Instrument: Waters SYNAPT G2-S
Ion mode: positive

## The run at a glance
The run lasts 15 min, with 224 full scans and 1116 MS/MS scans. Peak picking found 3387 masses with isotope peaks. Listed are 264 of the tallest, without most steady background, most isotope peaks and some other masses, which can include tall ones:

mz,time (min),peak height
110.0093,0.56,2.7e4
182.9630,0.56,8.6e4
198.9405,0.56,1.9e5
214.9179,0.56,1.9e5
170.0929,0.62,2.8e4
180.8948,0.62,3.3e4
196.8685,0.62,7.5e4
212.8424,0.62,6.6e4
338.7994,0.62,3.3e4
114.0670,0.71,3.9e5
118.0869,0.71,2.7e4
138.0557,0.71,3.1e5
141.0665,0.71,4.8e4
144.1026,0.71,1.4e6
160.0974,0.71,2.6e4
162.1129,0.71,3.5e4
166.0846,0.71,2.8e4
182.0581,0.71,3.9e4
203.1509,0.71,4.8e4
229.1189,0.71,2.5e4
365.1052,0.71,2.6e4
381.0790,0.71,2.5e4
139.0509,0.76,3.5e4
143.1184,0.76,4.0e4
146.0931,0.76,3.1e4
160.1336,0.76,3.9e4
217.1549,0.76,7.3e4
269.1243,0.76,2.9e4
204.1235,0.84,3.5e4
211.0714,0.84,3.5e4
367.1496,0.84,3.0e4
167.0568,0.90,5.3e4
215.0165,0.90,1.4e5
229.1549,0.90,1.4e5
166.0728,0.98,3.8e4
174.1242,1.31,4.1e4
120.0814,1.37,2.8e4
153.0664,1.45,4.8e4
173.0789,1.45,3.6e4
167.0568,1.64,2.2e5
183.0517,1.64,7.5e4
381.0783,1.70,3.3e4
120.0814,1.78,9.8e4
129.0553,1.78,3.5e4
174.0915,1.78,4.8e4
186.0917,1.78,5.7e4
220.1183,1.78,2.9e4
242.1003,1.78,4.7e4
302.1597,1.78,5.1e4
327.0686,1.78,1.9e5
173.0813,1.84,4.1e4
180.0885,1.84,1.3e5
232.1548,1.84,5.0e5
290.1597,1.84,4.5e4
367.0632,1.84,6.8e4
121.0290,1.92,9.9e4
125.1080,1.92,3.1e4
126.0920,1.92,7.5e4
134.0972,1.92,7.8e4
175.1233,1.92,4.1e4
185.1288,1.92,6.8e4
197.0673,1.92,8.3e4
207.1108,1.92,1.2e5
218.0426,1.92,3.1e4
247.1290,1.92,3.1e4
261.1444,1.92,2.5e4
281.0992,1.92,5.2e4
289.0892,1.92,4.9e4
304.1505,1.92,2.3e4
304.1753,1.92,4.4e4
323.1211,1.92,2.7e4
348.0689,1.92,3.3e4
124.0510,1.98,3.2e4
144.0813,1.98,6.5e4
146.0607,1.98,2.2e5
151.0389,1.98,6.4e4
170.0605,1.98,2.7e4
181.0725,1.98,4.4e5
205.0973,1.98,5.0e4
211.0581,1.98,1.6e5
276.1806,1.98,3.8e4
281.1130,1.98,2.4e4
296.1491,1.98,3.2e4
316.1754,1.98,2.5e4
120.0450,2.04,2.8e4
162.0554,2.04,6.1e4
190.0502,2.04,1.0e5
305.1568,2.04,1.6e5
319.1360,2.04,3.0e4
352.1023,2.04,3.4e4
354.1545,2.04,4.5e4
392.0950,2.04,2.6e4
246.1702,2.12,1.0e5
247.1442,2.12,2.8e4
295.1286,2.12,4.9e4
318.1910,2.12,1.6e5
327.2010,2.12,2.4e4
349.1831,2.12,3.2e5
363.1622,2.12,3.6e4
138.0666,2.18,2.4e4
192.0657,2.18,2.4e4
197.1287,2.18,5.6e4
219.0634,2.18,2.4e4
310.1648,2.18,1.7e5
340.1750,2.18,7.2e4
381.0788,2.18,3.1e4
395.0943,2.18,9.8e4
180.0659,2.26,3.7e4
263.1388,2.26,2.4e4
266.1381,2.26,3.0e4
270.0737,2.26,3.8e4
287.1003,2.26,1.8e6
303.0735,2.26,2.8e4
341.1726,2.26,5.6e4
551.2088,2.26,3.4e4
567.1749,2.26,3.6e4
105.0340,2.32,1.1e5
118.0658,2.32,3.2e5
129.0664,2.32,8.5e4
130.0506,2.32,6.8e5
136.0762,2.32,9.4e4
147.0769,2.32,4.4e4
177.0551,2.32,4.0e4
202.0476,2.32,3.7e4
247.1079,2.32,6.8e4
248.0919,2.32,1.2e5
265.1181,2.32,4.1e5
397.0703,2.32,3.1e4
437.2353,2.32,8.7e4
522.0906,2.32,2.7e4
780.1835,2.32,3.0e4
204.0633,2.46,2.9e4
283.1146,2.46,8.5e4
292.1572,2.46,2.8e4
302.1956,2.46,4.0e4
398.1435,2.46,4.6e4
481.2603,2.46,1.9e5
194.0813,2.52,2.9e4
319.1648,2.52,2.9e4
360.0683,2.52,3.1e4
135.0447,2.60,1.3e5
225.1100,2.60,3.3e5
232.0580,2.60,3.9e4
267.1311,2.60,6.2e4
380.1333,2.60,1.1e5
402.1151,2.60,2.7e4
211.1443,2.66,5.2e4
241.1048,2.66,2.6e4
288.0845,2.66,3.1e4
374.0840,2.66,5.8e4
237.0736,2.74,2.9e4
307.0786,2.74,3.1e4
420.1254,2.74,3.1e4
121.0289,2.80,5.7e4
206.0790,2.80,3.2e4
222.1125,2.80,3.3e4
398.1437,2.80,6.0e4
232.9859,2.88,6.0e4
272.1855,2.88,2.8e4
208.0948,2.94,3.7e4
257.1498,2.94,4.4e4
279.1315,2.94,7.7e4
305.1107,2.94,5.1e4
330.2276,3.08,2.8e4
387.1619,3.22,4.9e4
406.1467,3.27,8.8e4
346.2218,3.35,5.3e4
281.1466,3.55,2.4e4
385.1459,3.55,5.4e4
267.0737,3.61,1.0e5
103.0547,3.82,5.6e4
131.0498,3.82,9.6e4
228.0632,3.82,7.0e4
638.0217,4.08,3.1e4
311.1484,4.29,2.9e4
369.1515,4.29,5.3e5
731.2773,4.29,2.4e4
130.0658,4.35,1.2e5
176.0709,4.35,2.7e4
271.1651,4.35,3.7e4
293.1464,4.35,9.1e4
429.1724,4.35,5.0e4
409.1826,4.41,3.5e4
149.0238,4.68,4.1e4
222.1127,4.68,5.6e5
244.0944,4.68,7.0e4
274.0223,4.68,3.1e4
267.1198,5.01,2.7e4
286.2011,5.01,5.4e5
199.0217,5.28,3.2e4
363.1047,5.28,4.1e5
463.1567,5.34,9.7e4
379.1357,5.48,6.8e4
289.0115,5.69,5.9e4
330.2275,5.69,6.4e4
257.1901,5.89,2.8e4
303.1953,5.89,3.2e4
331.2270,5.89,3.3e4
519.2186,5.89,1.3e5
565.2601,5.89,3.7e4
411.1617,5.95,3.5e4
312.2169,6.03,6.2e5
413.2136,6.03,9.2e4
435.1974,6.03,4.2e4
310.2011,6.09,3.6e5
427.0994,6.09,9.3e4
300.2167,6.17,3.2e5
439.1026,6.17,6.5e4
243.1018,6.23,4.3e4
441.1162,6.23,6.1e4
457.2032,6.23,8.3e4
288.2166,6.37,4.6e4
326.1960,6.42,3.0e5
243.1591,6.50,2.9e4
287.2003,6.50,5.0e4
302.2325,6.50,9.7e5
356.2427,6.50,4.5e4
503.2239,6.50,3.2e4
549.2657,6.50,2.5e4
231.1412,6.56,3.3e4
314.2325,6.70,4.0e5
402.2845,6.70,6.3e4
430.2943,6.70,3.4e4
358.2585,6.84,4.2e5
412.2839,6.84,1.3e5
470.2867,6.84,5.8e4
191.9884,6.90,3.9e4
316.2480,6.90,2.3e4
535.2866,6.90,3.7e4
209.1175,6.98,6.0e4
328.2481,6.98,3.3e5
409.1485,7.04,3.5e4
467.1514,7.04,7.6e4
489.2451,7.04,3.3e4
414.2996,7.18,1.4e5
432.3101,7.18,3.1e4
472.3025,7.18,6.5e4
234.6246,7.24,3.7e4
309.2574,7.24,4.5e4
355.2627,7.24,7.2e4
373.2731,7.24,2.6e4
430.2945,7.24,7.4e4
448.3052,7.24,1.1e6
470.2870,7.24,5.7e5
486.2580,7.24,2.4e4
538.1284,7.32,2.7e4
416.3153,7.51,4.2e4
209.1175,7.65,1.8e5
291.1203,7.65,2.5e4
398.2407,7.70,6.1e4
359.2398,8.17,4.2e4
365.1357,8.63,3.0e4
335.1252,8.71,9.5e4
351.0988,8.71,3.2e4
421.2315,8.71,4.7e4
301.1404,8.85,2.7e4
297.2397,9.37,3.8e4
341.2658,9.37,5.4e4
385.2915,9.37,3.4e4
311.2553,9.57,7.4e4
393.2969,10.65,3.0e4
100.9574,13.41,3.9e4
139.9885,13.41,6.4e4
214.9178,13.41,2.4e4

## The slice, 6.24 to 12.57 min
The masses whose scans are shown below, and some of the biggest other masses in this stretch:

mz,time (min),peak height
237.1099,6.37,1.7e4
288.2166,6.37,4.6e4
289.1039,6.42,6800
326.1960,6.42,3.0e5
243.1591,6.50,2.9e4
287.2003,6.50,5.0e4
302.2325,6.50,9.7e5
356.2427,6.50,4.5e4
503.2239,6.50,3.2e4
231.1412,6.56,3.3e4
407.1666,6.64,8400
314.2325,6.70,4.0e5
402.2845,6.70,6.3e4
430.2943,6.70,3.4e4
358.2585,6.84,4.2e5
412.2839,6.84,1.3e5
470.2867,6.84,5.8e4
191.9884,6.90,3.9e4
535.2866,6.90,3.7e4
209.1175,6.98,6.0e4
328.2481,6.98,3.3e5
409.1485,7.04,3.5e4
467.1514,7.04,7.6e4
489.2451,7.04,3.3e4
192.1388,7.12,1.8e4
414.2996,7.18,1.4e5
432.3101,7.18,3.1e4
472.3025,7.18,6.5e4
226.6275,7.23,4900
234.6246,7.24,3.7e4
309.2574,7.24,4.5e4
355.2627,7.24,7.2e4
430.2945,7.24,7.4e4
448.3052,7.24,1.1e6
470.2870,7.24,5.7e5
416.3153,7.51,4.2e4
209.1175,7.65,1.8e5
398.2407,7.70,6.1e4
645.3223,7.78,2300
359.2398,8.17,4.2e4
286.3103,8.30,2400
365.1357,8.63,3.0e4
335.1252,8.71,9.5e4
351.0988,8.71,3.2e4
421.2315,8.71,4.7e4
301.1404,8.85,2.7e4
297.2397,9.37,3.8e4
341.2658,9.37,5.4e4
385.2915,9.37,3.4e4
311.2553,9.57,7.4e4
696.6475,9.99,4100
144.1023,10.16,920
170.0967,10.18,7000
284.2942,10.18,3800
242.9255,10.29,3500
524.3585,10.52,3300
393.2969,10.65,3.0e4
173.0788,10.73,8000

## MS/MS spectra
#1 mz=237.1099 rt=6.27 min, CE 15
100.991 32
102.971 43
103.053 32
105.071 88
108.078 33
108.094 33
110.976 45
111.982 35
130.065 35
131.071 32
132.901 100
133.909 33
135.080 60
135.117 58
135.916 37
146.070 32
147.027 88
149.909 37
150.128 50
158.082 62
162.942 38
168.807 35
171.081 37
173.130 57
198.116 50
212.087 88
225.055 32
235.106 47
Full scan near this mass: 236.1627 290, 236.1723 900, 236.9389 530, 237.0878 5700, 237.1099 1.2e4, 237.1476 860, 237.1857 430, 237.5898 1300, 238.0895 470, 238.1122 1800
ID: Low-mass fragments fit 135.117 C10H15+, 130.065 C9H8N+. Commonly read as 130.065 (indole methylene), though other structures fit.

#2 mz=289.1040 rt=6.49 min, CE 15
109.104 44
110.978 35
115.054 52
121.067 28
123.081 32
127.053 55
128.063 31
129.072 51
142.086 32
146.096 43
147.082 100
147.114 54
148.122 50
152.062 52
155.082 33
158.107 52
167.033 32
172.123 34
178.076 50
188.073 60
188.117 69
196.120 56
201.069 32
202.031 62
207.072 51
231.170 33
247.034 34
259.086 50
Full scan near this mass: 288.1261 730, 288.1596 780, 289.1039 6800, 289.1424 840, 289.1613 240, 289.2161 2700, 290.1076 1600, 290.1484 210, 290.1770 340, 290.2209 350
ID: Tentative composition C14H18NaO5+. This ion alone may not settle the call. Much of the strong signal is not assigned to this ion. The spectrum may be mixed.

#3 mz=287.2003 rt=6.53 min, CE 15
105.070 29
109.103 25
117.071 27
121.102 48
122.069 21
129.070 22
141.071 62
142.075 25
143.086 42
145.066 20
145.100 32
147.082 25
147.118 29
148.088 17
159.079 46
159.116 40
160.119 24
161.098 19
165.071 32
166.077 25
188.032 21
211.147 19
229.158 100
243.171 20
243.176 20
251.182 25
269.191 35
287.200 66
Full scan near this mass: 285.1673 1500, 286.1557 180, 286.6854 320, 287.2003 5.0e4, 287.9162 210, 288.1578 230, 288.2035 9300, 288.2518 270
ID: Composition C19H27O2+; not identified further.
Peak assignments:
- 287.200 = precursor
- 269.191 = C19H25O+
- 243.176 = C17H23O+
- 229.158 = C16H21O+
- 211.147 = C16H19+
- 159.116 = C12H15+
- 147.118 = C11H15+
- 147.082 = C10H11O+
- 145.100 = C11H13+
- 145.066 = C10H9O+
- 143.086 = C11H11+
- 141.071 = C11H9+
- 129.070 = C10H9+
- 121.102 = C9H13+
- 117.071 = C9H9+
- 105.070 = C8H9+

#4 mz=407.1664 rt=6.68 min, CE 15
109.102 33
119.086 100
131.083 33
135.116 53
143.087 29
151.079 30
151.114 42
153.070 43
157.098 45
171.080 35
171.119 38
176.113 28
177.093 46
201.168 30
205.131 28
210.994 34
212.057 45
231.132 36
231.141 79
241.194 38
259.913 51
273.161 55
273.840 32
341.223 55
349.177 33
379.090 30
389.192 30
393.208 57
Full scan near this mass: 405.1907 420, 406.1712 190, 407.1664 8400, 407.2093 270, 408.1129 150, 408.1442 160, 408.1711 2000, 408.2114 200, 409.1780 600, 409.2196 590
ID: Low-mass fragments fit 119.086 C9H11+, 109.102 C8H13+.

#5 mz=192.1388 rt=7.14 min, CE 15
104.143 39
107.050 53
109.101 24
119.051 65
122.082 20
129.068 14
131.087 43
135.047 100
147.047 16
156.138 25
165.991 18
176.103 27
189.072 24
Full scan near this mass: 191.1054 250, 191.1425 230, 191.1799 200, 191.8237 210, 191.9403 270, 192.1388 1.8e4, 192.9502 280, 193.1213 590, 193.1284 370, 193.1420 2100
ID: Tentative composition C12H18NO+. Much of the strong signal is not assigned to this ion.

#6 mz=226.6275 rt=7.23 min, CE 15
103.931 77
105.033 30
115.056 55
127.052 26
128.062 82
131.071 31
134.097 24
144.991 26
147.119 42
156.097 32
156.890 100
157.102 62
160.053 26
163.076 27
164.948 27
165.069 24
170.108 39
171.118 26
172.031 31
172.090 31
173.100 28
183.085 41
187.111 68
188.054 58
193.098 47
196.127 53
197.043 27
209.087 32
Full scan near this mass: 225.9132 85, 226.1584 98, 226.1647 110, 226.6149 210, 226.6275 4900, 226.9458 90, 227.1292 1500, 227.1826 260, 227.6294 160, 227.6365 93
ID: Unknown.

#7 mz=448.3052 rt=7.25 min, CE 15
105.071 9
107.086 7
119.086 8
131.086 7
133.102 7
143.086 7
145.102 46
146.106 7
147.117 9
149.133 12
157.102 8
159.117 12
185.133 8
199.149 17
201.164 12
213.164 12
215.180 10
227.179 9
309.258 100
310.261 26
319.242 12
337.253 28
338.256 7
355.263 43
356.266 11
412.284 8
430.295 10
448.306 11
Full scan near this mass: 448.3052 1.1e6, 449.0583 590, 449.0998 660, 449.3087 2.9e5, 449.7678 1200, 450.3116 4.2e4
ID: Composition C26H42NO5+; not identified further.
Peak assignments:
- 448.306 = precursor
- 430.295 = C26H40NO4+
- 412.284 = C26H38NO3+
- 355.263 = C24H35O2+
- 337.253 = C24H33O+
- 319.242 = C24H31+
- 309.258 = C23H33+
- 227.179 = C17H23+
- 215.180 = C16H23+
- 213.164 = C16H21+
- 201.164 = C15H21+
- 199.149 = C15H19+
- 185.133 = C14H17+
- 159.117 = C12H15+
- 157.102 = C12H13+
- 149.133 = C11H17+
- 147.117 = C11H15+
- 145.102 = C11H13+
- 143.086 = C11H11+
- 133.102 = C10H13+
- 131.086 = C10H11+
- 119.086 = C9H11+
- 107.086 = C8H11+
- 105.071 = C8H9+

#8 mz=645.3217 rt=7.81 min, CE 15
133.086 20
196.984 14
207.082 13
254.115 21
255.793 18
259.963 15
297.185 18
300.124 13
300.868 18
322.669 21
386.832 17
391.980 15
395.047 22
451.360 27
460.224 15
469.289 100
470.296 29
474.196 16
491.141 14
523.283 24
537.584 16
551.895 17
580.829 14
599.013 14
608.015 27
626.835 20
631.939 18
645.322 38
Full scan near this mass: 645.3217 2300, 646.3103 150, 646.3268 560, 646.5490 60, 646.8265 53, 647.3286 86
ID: Composition C33H50NaO11+; not identified further. A better scan would help confirm this. Much of the strong signal is not assigned to this ion.

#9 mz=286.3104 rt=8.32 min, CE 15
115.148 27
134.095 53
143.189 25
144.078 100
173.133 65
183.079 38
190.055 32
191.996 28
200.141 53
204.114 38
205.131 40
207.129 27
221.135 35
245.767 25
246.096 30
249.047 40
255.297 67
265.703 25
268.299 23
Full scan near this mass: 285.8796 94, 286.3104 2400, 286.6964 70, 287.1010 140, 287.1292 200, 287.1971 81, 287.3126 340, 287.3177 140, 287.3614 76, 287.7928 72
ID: Neutral losses: H2O to 268.299. Low-mass fragments fit 115.148 C8H19+.

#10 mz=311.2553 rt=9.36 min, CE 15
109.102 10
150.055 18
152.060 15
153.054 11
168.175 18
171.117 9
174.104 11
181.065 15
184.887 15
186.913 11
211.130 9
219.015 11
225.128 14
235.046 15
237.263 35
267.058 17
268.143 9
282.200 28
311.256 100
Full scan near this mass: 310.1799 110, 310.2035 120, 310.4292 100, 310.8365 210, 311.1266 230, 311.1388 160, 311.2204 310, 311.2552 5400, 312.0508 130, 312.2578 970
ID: Low-mass fragments fit 109.102 C8H13+.

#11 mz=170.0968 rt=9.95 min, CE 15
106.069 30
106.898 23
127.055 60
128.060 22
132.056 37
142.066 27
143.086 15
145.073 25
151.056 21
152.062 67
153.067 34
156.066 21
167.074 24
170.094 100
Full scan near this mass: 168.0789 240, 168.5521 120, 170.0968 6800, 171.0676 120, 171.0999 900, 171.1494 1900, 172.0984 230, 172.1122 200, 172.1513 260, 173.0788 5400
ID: Neutral losses: HCN to 143.086, C2H4 to 142.066. Low-mass fragments fit 143.086 C11H11+, 142.066 C10H8N+, 127.055 C10H7+.

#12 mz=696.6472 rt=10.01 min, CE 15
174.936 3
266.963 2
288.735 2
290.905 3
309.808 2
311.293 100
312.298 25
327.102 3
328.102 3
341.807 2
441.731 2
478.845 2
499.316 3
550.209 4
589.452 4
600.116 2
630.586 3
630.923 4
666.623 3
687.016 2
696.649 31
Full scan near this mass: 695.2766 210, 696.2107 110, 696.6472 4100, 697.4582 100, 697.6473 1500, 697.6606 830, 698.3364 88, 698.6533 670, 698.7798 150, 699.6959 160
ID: Tentative composition C43H86NO5+.
Peak assignments:
- 696.649 = precursor
- 311.293 = C20H39O2+

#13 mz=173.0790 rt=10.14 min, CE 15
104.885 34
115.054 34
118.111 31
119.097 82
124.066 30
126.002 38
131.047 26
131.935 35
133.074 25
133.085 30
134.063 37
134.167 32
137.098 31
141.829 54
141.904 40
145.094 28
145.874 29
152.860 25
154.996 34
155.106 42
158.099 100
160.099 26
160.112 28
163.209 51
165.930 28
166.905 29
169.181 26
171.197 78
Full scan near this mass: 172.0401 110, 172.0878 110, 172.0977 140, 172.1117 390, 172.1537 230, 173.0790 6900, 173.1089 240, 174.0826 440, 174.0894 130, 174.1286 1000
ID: Tentative composition C8H13O4+. This spectrum alone may not be enough to confirm it. Much of the strong signal is not assigned to this ion.

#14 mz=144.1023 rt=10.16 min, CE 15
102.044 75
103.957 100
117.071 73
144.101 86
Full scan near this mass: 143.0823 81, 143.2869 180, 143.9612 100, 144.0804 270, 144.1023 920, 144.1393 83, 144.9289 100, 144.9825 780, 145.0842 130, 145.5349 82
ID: Tentative composition C7H14NO2+. Much of the strong signal is not assigned to this ion. The spectrum may be mixed.

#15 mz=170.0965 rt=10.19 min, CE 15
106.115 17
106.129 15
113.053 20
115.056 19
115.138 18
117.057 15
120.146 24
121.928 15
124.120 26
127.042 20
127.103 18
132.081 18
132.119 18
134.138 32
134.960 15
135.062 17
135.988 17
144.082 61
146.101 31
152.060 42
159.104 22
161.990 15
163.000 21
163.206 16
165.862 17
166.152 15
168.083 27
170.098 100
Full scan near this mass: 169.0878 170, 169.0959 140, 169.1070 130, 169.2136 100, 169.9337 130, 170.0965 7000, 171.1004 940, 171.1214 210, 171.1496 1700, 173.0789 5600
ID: Composition C12H12N+; not identified further. A better scan would help confirm this. Much of the strong signal is not assigned to this ion.

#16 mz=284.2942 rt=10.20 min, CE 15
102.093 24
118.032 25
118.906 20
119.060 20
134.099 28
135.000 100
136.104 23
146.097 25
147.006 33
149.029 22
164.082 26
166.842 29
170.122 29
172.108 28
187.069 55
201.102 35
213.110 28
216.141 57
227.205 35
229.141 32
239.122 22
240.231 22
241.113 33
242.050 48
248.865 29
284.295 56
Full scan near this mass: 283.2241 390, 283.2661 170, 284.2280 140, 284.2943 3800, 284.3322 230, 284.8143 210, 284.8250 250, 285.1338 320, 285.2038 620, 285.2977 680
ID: Tentative composition C18H38NO+. Much of the strong signal is not assigned to this ion.

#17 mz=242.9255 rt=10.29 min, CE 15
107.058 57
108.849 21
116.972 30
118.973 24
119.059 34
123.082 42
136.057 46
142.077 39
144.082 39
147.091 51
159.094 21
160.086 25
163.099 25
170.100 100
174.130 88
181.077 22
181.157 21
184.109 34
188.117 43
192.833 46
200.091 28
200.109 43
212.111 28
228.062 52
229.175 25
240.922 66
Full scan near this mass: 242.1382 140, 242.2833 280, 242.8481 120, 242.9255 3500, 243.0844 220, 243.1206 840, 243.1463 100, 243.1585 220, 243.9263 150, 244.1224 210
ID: Unknown.

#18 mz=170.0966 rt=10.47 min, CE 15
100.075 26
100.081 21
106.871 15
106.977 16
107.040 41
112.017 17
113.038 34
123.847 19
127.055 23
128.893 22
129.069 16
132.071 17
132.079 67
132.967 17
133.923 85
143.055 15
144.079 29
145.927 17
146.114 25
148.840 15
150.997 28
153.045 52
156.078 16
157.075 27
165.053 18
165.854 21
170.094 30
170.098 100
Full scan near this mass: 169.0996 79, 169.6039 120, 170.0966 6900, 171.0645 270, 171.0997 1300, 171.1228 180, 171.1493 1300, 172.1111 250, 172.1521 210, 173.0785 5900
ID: Composition C12H12N+; not identified further. A better scan would help confirm this. Much of the strong signal is not assigned to this ion.

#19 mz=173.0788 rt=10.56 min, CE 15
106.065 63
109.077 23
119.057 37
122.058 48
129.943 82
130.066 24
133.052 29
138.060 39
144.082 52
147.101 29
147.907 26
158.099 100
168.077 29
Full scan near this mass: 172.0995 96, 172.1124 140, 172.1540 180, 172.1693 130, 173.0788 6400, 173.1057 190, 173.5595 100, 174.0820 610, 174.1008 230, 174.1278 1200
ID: Low-mass fragments fit 109.077 C6H9N2+, 106.065 C7H8N+.

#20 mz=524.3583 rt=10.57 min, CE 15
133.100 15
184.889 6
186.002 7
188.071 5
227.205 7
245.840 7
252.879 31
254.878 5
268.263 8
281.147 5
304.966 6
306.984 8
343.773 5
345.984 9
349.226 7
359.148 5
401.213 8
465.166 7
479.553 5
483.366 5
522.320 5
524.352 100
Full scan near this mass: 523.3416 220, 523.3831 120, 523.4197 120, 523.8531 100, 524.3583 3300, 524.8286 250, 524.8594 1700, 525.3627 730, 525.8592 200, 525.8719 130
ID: Reads as multiply charged ion. This ion alone may not settle the call.

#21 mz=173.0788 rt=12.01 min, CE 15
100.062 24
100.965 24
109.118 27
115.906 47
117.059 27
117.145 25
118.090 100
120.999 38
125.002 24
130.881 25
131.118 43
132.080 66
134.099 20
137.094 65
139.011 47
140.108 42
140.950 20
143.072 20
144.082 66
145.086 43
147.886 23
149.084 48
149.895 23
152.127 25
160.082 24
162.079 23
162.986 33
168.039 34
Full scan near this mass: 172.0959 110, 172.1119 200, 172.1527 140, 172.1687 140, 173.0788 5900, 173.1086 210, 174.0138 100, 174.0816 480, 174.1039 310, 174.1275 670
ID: Unknown.

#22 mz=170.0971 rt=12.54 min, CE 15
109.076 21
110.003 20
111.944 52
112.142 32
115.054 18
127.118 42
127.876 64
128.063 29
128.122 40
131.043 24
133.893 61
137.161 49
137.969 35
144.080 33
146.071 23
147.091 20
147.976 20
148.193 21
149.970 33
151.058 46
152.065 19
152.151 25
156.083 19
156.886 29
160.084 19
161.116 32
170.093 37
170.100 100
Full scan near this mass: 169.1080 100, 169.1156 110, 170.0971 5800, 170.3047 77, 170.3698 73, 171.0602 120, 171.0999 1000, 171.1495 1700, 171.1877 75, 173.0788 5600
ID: Tentative composition C12H12N+. A better scan would help confirm this. Much of the strong signal is not assigned to this ion.

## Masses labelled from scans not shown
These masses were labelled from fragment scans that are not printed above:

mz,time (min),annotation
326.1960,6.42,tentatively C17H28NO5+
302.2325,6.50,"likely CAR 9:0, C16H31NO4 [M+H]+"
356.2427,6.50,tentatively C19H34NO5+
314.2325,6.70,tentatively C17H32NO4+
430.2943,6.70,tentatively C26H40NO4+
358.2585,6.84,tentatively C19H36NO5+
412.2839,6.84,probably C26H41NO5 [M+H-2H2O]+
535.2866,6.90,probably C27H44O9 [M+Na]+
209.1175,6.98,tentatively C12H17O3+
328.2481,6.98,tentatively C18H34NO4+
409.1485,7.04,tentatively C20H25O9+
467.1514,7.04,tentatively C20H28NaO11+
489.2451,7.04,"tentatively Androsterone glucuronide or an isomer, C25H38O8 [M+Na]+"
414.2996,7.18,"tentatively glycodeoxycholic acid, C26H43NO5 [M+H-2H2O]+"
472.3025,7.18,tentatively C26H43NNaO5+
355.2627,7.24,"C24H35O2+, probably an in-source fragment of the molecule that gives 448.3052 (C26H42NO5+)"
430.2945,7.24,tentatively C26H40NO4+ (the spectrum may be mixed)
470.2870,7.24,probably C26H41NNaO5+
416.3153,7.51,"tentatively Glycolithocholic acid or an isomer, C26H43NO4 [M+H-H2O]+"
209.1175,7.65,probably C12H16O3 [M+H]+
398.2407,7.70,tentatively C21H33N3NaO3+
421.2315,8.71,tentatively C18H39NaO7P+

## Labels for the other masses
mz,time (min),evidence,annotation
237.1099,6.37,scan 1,not assigned
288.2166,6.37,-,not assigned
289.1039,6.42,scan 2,tentatively C14H18NaO5+ (the spectrum may be mixed)
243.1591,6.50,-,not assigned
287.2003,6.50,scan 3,C19H27O2+
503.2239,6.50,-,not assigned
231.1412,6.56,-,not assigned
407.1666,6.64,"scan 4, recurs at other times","not assigned (perhaps background, or a peak's tail)"
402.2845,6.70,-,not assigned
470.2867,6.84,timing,probably [M+Na]+ of the molecule that gives 412.2839 (C26H41NO5)
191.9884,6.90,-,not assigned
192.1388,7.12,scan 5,tentatively C12H18NO+ (the spectrum may be mixed)
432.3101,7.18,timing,probably [M+H-H2O]+ of the molecule that gives 414.2996 (tentatively glycodeoxycholic acid)
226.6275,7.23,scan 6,not assigned
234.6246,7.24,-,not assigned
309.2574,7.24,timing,probably an in-source fragment of the molecule that gives 448.3052 (C26H42NO5+)
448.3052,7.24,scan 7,C26H42NO5+
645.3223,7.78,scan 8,probably C33H50NaO11+ (the spectrum may be mixed)
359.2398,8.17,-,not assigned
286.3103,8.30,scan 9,not assigned
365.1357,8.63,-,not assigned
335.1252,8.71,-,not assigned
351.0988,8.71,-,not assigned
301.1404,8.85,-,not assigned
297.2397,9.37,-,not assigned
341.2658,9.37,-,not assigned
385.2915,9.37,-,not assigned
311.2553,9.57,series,"probably an ethoxylated polymer, one of a series 44.026 Da apart in neutral mass"
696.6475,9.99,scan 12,tentatively C43H86NO5+
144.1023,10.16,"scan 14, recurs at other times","tentatively C7H14NO2+ (the spectrum may be mixed) (perhaps background, or a peak's tail)"
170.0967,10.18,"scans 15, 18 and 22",probably C12H12N+ (the spectrum may be mixed)
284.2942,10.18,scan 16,tentatively C18H38NO+ (the spectrum may be mixed)
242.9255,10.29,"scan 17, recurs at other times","not assigned (perhaps background, or a peak's tail)"
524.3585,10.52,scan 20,probably a multiply charged ion
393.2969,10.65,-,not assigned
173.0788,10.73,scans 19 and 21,not assigned

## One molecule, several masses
- At 6.84 min, 2 masses probably come from one molecule, C26H41NO5: 412.2839 [M+H-2H2O]+ and 470.2867 [M+Na]+.
- At 7.18 min, 2 masses probably come from one molecule, tentatively glycodeoxycholic acid (C26H43NO5): 414.2996 [M+H-2H2O]+ and 432.3101 [M+H-H2O]+.